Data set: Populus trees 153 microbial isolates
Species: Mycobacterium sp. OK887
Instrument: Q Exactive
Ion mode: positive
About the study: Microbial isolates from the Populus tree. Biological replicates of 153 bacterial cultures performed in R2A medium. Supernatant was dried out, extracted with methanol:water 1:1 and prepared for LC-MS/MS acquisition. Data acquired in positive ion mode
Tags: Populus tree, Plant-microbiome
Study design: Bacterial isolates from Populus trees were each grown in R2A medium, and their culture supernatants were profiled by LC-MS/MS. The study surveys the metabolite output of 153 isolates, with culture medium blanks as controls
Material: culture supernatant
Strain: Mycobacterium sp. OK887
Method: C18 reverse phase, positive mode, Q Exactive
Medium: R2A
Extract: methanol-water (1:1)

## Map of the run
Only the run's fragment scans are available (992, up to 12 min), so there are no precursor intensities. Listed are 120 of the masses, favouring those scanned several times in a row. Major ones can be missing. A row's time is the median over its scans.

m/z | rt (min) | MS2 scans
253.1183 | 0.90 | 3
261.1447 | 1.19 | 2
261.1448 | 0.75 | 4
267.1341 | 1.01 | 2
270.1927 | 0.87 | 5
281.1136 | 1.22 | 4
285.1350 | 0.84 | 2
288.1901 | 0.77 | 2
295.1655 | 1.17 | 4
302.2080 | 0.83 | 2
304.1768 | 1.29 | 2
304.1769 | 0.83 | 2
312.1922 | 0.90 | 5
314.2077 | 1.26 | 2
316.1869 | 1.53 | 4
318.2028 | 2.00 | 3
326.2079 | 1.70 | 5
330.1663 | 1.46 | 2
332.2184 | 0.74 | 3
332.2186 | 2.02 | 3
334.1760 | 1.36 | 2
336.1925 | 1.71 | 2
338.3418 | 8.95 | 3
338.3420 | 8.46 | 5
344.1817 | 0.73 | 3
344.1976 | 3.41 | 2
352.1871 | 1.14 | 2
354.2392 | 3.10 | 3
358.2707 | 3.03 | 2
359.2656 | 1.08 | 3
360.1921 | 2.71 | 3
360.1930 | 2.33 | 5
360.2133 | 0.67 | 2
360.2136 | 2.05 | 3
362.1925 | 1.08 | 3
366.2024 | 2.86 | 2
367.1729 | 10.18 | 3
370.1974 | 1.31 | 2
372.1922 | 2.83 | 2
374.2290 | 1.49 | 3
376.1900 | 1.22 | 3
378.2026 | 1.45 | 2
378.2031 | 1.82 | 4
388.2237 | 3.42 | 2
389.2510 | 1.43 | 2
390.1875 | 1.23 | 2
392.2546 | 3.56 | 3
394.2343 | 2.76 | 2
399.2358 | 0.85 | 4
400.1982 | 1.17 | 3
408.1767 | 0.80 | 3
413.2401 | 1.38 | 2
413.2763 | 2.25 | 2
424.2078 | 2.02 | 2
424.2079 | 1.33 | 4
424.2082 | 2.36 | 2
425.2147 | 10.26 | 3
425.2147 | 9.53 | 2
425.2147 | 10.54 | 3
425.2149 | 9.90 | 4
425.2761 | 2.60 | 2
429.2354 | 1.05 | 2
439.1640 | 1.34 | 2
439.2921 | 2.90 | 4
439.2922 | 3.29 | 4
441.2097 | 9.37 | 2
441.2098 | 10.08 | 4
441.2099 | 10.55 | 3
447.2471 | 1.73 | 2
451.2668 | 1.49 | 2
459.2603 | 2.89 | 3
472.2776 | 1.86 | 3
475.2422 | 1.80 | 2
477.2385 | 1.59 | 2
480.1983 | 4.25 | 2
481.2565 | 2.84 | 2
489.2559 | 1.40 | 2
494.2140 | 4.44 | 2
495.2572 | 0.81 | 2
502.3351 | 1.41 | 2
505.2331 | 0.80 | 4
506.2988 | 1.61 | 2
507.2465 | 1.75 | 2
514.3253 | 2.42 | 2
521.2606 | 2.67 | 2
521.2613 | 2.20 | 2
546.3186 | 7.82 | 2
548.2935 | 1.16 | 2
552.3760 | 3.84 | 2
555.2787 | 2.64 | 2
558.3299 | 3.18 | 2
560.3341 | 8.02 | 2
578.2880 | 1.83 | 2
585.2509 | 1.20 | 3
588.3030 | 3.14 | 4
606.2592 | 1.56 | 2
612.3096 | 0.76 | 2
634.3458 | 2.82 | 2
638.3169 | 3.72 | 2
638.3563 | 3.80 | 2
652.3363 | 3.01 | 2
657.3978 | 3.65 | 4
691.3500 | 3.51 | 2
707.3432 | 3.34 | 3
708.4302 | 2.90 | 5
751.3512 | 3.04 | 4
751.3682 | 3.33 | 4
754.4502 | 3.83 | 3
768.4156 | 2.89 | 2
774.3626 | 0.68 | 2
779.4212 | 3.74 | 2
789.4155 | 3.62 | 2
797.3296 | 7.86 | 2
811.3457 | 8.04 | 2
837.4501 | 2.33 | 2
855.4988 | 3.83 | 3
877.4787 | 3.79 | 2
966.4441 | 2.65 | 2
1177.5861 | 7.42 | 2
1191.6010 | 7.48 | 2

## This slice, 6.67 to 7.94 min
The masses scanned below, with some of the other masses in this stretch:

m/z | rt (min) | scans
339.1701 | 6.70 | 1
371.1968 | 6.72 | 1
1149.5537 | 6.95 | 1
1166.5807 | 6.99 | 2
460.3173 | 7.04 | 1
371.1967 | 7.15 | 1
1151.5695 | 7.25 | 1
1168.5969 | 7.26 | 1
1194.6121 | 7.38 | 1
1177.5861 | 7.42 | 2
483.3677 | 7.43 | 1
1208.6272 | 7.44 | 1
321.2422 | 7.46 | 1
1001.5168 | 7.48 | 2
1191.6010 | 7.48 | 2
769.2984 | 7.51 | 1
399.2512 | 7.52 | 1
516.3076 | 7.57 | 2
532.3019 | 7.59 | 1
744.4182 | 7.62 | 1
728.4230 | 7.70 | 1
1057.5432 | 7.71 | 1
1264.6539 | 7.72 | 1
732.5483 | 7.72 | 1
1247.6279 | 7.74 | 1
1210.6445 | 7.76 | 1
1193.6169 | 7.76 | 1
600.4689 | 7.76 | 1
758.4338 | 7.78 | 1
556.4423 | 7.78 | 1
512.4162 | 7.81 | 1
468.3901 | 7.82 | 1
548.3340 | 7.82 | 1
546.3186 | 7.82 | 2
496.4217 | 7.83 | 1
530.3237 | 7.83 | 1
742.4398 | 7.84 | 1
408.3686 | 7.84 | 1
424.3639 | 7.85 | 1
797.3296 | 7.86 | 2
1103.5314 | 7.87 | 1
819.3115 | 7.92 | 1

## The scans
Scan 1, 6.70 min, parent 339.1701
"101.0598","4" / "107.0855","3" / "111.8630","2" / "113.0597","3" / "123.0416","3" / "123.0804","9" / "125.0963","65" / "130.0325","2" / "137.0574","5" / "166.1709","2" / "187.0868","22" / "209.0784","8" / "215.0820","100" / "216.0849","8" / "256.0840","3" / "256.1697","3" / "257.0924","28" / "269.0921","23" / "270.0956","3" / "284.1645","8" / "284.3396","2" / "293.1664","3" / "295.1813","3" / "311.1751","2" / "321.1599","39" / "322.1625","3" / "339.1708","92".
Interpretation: Ion formula C20H23N2O3+; adduct and structure open.
Annotated peaks:
  339.1708 precursor
  321.1599 C20H21N2O2+ (loss of H2O)
  284.1645 C18H22NO2+ (loss of C2HNO)
  269.0921 C15H13N2O3+ (loss of C5H10)
  257.0924 C14H13N2O3+ (loss of C6H10)
  215.0820 C12H11N2O2+
  187.0868 C11H11N2O+
  125.0963 C8H13O+
  123.0804 C8H11O+

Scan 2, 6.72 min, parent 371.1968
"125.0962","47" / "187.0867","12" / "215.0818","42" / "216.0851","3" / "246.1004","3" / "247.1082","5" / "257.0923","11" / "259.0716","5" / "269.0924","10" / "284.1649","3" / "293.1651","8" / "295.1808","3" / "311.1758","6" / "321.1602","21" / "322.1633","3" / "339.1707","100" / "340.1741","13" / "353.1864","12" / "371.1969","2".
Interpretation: Ion C21H27N2O4+, likely [M+H]+ of C21H26N2O4; structure open.
Annotated peaks:
  371.1969 precursor
  353.1864 C21H25N2O3+ (loss of H2O)
  339.1707 C20H23N2O3+ (loss of CH4O)
  321.1602 C20H21N2O2+
  311.1758 C19H23N2O2+ (loss of C2H4O2)
  293.1651 C19H21N2O+ (loss of C2H6O3)
  269.0924 C15H13N2O3+
  259.0716 C13H11N2O4+
  257.0923 C14H13N2O3+
  247.1082 C13H15N2O3+
  215.0818 C12H11N2O2+
  187.0867 C11H11N2O+
  125.0962 C8H13O+

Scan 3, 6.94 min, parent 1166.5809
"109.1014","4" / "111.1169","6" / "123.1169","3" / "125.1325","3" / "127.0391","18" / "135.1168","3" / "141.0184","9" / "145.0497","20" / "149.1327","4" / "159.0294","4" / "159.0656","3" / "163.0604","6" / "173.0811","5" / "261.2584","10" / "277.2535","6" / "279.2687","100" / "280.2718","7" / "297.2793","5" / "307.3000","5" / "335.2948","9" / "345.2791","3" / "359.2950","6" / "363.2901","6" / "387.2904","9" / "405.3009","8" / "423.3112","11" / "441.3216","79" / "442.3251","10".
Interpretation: By mass alone: 163.0604 C6H11O5+, 145.0497 C6H9O4+, 141.0184 C6H5O4+, 127.0391 C6H7O3+, 111.1169 C8H15+.

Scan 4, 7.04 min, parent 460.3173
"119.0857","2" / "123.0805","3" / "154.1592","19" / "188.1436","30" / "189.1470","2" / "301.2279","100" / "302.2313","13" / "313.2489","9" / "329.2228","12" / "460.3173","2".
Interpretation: Ion formula C26H42N3O4+; adduct and structure open. Likely class: Carboxylic acids and derivatives.
Annotated peaks:
  460.3173 precursor
  329.2228 C20H29N2O2+
  313.2489 C17H33N2O3+
  301.2279 C19H29N2O+
  188.1436 C13H18N+
  154.1592 C10H20N+

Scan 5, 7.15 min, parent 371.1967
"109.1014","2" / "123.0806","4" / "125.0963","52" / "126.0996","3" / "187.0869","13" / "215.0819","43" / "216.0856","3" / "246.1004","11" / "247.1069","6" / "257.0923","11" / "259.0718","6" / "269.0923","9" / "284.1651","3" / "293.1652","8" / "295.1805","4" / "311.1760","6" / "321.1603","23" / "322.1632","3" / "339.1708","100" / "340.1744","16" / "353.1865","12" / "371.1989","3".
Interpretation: Ion C21H27N2O4+, likely [M+H]+ of C21H26N2O4; structure open.
Annotated peaks:
  371.1989 precursor
  353.1865 C21H25N2O3+ (loss of H2O)
  339.1708 C20H23N2O3+ (loss of CH4O)
  321.1603 C20H21N2O2+
  311.1760 C19H23N2O2+ (loss of C2H4O2)
  293.1652 C19H21N2O+ (loss of C2H6O3)
  269.0923 C15H13N2O3+
  259.0718 C13H11N2O4+
  257.0923 C14H13N2O3+
  246.1004 C13H14N2O3+•
  215.0819 C12H11N2O2+
  187.0869 C11H11N2O+
  125.0963 C8H13O+
  123.0806 C8H11O+

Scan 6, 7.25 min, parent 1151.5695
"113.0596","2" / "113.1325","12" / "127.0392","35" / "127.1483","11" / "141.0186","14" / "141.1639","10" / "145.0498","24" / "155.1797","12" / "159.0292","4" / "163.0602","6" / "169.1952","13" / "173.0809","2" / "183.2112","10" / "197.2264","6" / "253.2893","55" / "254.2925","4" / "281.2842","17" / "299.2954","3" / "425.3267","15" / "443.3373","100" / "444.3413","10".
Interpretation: By mass alone: 169.1952 C12H25+, 155.1797 C11H23+, 145.0498 C6H9O4+, 141.1639 C10H21+, 141.0186 C6H5O4+, 127.1483 C9H19+, 127.0392 C6H7O3+, 113.1325 C8H17+.

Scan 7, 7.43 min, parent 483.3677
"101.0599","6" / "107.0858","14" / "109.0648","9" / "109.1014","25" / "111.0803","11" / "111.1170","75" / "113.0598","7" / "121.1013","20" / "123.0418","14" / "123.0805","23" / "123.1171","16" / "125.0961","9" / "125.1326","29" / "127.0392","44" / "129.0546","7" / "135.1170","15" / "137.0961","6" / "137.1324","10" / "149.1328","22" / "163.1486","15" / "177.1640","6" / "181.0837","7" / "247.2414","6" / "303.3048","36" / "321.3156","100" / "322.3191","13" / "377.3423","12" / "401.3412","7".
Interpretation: Neutral losses: C6H10O5 to 321.3156, C6H12O6 to 303.3048. By mass alone: 163.1486 C12H19+, 149.1328 C11H17+, 137.1324 C10H17+, 137.0961 C9H13O+, 135.1170 C10H15+, 129.0546 C6H9O3+, 127.0392 C6H7O3+, 125.1326 C9H17+, 125.0961 C8H13O+, 123.1171 C9H15+, 123.0805 C8H11O+, 121.1013 C9H13+, 113.0598 C6H9O2+, 111.1170 C8H15+, 111.0803 C7H11O+, 109.1014 C8H13+, 109.0648 C7H9O+, 107.0858 C8H11+, 101.0599 C5H9O2+.

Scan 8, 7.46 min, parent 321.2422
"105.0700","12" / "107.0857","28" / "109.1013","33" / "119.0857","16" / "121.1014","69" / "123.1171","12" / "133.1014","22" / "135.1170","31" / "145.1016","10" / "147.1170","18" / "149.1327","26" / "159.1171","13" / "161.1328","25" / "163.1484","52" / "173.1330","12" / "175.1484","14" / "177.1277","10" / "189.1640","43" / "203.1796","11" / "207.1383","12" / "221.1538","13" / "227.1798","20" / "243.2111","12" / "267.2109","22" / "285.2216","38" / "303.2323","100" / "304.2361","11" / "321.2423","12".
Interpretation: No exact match. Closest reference: 4-hydroxy-6-[2-(2-methyl-1,2,4a,5,6,7,8,8a-octahydronaphthalen-1-yl)ethyl]oxan-2-one, CC1C=CC2CCCCC2C1CCC1CC(O)CC(=O)O1 ([M+H]+ 293.2111), shifted by +28.0313 (+C2H4). Formula C20H32O3, [M+H]+. The scaffold is a hypothesis.
Annotated peaks:
  321.2423 precursor
  303.2323 C20H31O2+ (loss of H2O)
  285.2216 C20H29O+ (loss of 2 H2O)
  267.2109 C20H27+ (loss of 3 H2O)
  243.2111 C18H27+ (loss of C2H6O3)
  221.1538 C14H21O2+
  207.1383 C13H19O2+
  203.1796 C15H23+
  189.1640 C14H21+
  175.1484 C13H19+
  173.1330 C13H17+
  163.1484 C12H19+
  161.1328 C12H17+
  159.1171 C12H15+
  149.1327 C11H17+
  147.1170 C11H15+
  145.1016 C11H13+
  135.1170 C10H15+
  133.1014 C10H13+
  123.1171 C9H15+
  121.1014 C9H13+
  119.0857 C9H11+
  109.1013 C8H13+
  107.0857 C8H11+
  105.0700 C8H9+

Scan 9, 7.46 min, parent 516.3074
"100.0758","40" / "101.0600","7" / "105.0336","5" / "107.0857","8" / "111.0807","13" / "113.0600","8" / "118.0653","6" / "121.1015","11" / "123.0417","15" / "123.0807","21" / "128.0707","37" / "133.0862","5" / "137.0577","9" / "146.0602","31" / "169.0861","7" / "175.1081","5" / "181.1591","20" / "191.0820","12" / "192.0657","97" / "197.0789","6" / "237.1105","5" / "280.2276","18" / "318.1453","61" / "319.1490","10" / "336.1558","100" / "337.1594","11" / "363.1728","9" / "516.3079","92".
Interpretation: By mass alone: 128.0707 C6H10NO2+, 123.0807 C8H11O+, 121.1015 C9H13+, 118.0653 C8H8N+, 113.0600 C6H9O2+, 111.0807 C7H11O+, 107.0857 C8H11+, 101.0600 C5H9O2+, 100.0758 C5H10NO+.

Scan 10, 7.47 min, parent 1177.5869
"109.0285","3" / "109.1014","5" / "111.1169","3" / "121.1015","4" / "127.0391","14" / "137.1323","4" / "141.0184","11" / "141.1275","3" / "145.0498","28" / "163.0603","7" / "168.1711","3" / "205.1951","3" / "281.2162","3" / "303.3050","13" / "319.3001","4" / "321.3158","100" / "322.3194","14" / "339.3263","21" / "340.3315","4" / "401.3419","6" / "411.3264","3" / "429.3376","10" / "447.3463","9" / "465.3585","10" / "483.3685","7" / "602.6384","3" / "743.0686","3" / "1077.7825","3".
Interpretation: By mass alone: 163.0603 C6H11O5+, 145.0498 C6H9O4+, 141.0184 C6H5O4+, 127.0391 C6H7O3+.

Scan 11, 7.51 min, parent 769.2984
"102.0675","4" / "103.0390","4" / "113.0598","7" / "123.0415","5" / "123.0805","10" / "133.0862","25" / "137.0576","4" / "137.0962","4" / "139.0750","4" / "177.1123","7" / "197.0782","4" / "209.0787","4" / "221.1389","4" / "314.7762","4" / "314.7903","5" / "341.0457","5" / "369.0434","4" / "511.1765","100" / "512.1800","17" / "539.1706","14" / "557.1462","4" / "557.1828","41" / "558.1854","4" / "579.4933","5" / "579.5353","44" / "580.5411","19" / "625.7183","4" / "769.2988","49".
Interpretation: By mass alone: 133.0862 C6H13O3+, 123.0805 C8H11O+, 113.0598 C6H9O2+. Often a marker: 133.0862 (polyethylene glycol unit); isomers are possible.

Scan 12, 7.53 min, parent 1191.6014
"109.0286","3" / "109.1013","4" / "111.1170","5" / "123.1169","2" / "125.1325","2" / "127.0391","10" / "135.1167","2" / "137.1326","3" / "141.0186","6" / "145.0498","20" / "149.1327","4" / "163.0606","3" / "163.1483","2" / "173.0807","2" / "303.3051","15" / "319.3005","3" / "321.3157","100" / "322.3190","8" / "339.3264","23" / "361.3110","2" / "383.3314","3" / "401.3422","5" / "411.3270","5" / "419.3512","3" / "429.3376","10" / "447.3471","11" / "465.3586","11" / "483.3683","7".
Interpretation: By mass alone: 145.0498 C6H9O4+, 141.0186 C6H5O4+, 127.0391 C6H7O3+, 111.1170 C8H15+.

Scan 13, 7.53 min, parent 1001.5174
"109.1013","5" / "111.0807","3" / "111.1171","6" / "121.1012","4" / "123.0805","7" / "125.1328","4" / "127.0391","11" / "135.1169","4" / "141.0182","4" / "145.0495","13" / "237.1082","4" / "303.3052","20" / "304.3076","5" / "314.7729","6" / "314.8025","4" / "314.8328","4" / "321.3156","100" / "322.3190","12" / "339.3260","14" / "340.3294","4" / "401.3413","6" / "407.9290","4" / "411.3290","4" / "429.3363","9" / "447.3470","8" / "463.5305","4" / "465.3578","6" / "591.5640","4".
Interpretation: By mass alone: 127.0391 C6H7O3+, 123.0805 C8H11O+, 111.1171 C8H15+.

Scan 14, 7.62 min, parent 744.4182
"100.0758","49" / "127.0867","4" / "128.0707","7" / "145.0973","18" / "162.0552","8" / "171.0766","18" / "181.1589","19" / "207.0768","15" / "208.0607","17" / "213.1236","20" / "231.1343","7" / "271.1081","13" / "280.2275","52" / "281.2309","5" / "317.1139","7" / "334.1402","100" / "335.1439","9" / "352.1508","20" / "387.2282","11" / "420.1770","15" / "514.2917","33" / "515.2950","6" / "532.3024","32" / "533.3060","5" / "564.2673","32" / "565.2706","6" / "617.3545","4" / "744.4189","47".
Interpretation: Ion C38H58N5O10+, likely [M+H]+ of C38H57N5O10; structure open.
Ranked candidates for C38H57N5O10 [M+H]+:
  CCCCCCCCCC=CC(=O)N(O)CCCCC(NC(=O)C1COC(c2ccccc2O)=N1)C(=O)OC(C)CC(=O)NC1CCCCN(O)C1=O (in silico) (10%)
  not listed (90%)
Annotated peaks:
  744.4189 precursor
  564.2673 C26H38N5O9+
  532.3024 C28H42N3O7+
  514.2917 C28H40N3O6+
  420.1770 C20H26N3O7+
  387.2282 C22H31N2O4+
  352.1508 C16H22N3O6+
  334.1402 C16H20N3O5+
  317.1139 C16H17N2O5+
  280.2275 C17H30NO2+
  271.1081 C15H15N2O3+
  231.1343 C10H19N2O4+
  213.1236 C10H17N2O3+
  208.0607 C10H10NO4+
  207.0768 C10H11N2O3+
  181.1589 C12H21O+
  171.0766 C7H11N2O3+
  162.0552 C9H8NO2+
  145.0973 C6H13N2O2+
  128.0707 C6H10NO2+
  127.0867 C6H11N2O+
  100.0758 C5H10NO+

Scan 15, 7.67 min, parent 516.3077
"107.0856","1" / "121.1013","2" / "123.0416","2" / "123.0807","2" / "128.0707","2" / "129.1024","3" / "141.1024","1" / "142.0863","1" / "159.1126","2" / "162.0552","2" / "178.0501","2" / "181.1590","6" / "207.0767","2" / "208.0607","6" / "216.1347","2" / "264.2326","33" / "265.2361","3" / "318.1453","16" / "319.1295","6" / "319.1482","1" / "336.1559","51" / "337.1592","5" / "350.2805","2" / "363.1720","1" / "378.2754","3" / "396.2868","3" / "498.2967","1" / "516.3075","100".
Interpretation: Formula candidates: C28H42N3O6+, score 0.40.

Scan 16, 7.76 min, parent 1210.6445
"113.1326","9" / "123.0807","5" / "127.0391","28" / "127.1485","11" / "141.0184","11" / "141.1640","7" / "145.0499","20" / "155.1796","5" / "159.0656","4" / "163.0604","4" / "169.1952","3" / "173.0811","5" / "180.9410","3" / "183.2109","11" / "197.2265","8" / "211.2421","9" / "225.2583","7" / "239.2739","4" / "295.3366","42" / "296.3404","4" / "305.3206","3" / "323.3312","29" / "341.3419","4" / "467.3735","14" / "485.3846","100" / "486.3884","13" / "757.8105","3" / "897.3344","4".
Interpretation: By mass alone: 145.0499 C6H9O4+, 141.1640 C10H21+, 141.0184 C6H5O4+, 127.1485 C9H19+, 127.0391 C6H7O3+, 123.0807 C8H11O+, 113.1326 C8H17+.

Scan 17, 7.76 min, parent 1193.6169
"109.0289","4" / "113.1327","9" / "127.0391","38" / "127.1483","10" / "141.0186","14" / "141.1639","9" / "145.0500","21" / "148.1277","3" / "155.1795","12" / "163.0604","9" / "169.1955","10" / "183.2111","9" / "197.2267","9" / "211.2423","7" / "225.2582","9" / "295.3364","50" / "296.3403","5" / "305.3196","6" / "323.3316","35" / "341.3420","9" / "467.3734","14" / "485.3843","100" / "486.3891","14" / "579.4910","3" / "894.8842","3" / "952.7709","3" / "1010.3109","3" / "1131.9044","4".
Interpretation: By mass alone: 169.1955 C12H25+, 163.0604 C6H11O5+, 155.1795 C11H23+, 145.0500 C6H9O4+, 141.1639 C10H21+, 141.0186 C6H5O4+, 127.1483 C9H19+, 127.0391 C6H7O3+, 113.1327 C8H17+.

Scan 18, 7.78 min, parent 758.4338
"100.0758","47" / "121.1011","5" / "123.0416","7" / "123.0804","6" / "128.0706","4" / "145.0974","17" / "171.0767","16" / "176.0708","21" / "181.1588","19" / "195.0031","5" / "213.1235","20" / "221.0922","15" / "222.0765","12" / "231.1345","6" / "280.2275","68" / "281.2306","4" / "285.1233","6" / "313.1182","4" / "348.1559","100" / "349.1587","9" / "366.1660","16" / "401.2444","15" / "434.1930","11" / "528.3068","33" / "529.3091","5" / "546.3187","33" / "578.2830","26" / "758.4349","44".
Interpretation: Ion C39H60N5O10+, likely [M+H]+ of C39H59N5O10; structure open.
Ranked candidates for C39H59N5O10 [M+H]+:
  CCCCCCCCCC=CC(=O)N(O)CCCCC(NC(=O)C1(C)COC(c2ccccc2O)=N1)C(=O)OC(C)CC(=O)NC1CCCCN(O)C1=O (in silico) (17%)
  CCCCCCCCCC=CC(=O)N(O)CCCCC(NC(=O)C1N=C(c2ccccc2O)OC1C)C(=O)OC(C)CC(=O)NC1CCCCN(O)C1=O (in silico) (3%)
  not listed (80%)
Annotated peaks:
  758.4349 precursor
  578.2830 C27H40N5O9+
  546.3187 C29H44N3O7+
  528.3068 C29H42N3O6+
  434.1930 C21H28N3O7+
  401.2444 C23H33N2O4+
  366.1660 C17H24N3O6+
  348.1559 C17H22N3O5+
  285.1233 C16H17N2O3+
  280.2275 C17H30NO2+
  231.1345 C10H19N2O4+
  222.0765 C11H12NO4+
  221.0922 C11H13N2O3+
  213.1235 C10H17N2O3+
  181.1588 C12H21O+
  176.0708 C10H10NO2+
  171.0767 C7H11N2O3+
  145.0974 C6H13N2O2+
  123.0804 C8H11O+
  121.1011 C9H13+
  100.0758 C5H10NO+

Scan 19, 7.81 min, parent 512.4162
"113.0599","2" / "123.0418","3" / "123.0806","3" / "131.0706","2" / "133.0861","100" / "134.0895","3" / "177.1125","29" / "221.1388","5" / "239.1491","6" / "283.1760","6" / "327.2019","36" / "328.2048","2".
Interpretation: Ion C26H58NO8+, likely [M+NH4]+ of C26H54O8; structure open. Likely class: Organooxygen compounds.
Ranked candidates for C26H54O8 [M+NH4]+:
  Dodecylheptaglycol, CCCCCCCCCCCCOCCOCCOCCOCCOCCOCCOCCO (38%)
  CCCCCCCCCCC(C)OCCOCCOCCOCCOCCOCCOCCO (in silico) (4%)
  CCCCCCCC(CCCC)OCCOCCOCCOCCOCCOCCOCCO (4%)
  not listed (54%)
Annotated peaks:
  327.2019 C14H31O8+
  283.1760 C12H27O7+
  239.1491 C10H23O6+
  221.1388 C10H21O5+
  177.1125 C8H17O4+
  133.0861 C6H13O3+

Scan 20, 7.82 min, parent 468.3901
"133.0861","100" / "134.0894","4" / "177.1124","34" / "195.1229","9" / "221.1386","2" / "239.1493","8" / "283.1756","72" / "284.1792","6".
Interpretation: Ion C24H54NO7+, likely [M+NH4]+ of C24H50O7; structure open. Likely class: Organooxygen compounds.
Annotated peaks:
  283.1756 C12H27O7+
  239.1493 C10H23O6+
  195.1229 C8H19O5+

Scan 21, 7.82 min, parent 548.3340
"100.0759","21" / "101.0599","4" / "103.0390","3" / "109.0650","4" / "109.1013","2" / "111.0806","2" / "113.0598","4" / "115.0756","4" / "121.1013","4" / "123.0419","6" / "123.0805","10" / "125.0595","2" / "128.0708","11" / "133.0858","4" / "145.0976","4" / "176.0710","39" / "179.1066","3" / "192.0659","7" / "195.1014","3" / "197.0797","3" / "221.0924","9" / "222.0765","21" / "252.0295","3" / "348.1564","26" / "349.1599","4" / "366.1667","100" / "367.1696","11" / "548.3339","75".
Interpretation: By mass alone: 128.0708 C6H10NO2+, 123.0805 C8H11O+, 100.0759 C5H10NO+. Formula candidates: C29H46N3O7+, score 0.21.

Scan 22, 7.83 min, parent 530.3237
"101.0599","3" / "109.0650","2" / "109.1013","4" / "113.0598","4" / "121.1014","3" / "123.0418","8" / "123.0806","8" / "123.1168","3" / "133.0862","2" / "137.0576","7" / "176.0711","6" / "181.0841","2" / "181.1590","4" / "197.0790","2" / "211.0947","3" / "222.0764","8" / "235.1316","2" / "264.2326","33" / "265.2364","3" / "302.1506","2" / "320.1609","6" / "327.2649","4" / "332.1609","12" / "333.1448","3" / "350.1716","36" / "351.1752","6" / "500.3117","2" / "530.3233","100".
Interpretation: By mass alone: 133.0862 C6H13O3+, 123.1168 C9H15+, 123.0806 C8H11O+, 121.1014 C9H13+, 113.0598 C6H9O2+, 109.1013 C8H13+, 109.0650 C7H9O+, 101.0599 C5H9O2+. Formula candidates: C25H50NNaO7P+, score 0.20.

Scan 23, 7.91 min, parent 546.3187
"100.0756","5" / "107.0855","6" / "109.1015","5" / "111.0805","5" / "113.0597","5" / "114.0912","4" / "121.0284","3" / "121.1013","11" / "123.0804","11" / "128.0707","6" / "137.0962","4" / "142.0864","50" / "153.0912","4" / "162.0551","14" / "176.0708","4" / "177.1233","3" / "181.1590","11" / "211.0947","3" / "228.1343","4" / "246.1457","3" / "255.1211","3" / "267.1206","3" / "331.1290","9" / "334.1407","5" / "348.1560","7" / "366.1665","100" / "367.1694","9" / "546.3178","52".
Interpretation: By mass alone: 142.0864 C7H12NO2+, 128.0707 C6H10NO2+, 123.0804 C8H11O+, 121.1013 C9H13+, 107.0855 C8H11+. Formula candidates: C29H44N3O7+, score 0.16.

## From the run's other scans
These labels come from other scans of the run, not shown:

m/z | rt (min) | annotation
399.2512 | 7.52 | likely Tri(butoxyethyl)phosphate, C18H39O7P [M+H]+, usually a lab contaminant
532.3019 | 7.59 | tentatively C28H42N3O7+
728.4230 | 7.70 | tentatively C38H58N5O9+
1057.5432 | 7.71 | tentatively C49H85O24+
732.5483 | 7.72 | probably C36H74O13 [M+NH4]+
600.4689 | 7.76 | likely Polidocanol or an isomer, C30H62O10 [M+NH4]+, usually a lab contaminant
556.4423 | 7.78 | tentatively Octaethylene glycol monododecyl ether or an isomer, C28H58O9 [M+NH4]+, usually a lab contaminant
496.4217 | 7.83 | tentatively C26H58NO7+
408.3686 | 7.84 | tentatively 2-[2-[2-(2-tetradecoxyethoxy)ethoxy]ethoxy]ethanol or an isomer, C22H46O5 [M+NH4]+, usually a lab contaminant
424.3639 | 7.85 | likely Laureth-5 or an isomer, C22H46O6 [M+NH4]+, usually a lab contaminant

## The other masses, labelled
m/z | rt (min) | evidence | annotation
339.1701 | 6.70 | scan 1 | C20H23N2O3+
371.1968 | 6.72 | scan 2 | probably C21H26N2O4 [M+H]+
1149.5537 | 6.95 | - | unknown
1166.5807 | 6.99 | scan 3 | unknown
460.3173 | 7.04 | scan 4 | C26H42N3O4+
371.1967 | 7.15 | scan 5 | probably C21H26N2O4 [M+H]+
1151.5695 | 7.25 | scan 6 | unknown
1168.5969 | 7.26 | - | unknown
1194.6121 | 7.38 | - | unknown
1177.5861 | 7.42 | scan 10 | unknown
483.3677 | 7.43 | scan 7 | unknown
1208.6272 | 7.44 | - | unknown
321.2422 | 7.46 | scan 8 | probably C20H32O3 [M+H]+
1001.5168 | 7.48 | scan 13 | unknown
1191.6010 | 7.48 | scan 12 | unknown
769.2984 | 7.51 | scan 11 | unknown
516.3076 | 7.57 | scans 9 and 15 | unknown
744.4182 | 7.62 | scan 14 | probably C38H57N5O10 [M+H]+
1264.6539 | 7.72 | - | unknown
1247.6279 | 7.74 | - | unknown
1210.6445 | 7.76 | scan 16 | unknown
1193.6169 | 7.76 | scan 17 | unknown
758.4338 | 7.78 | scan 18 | probably C39H59N5O10 [M+H]+
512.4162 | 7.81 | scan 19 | probably C26H54O8 [M+NH4]+, in a PEG-type series, so probably a contaminant
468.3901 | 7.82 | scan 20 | probably C24H50O7 [M+NH4]+, in a PEG-type series, so probably a contaminant
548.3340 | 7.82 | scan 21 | unknown
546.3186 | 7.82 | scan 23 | unknown
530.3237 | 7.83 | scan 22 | unknown
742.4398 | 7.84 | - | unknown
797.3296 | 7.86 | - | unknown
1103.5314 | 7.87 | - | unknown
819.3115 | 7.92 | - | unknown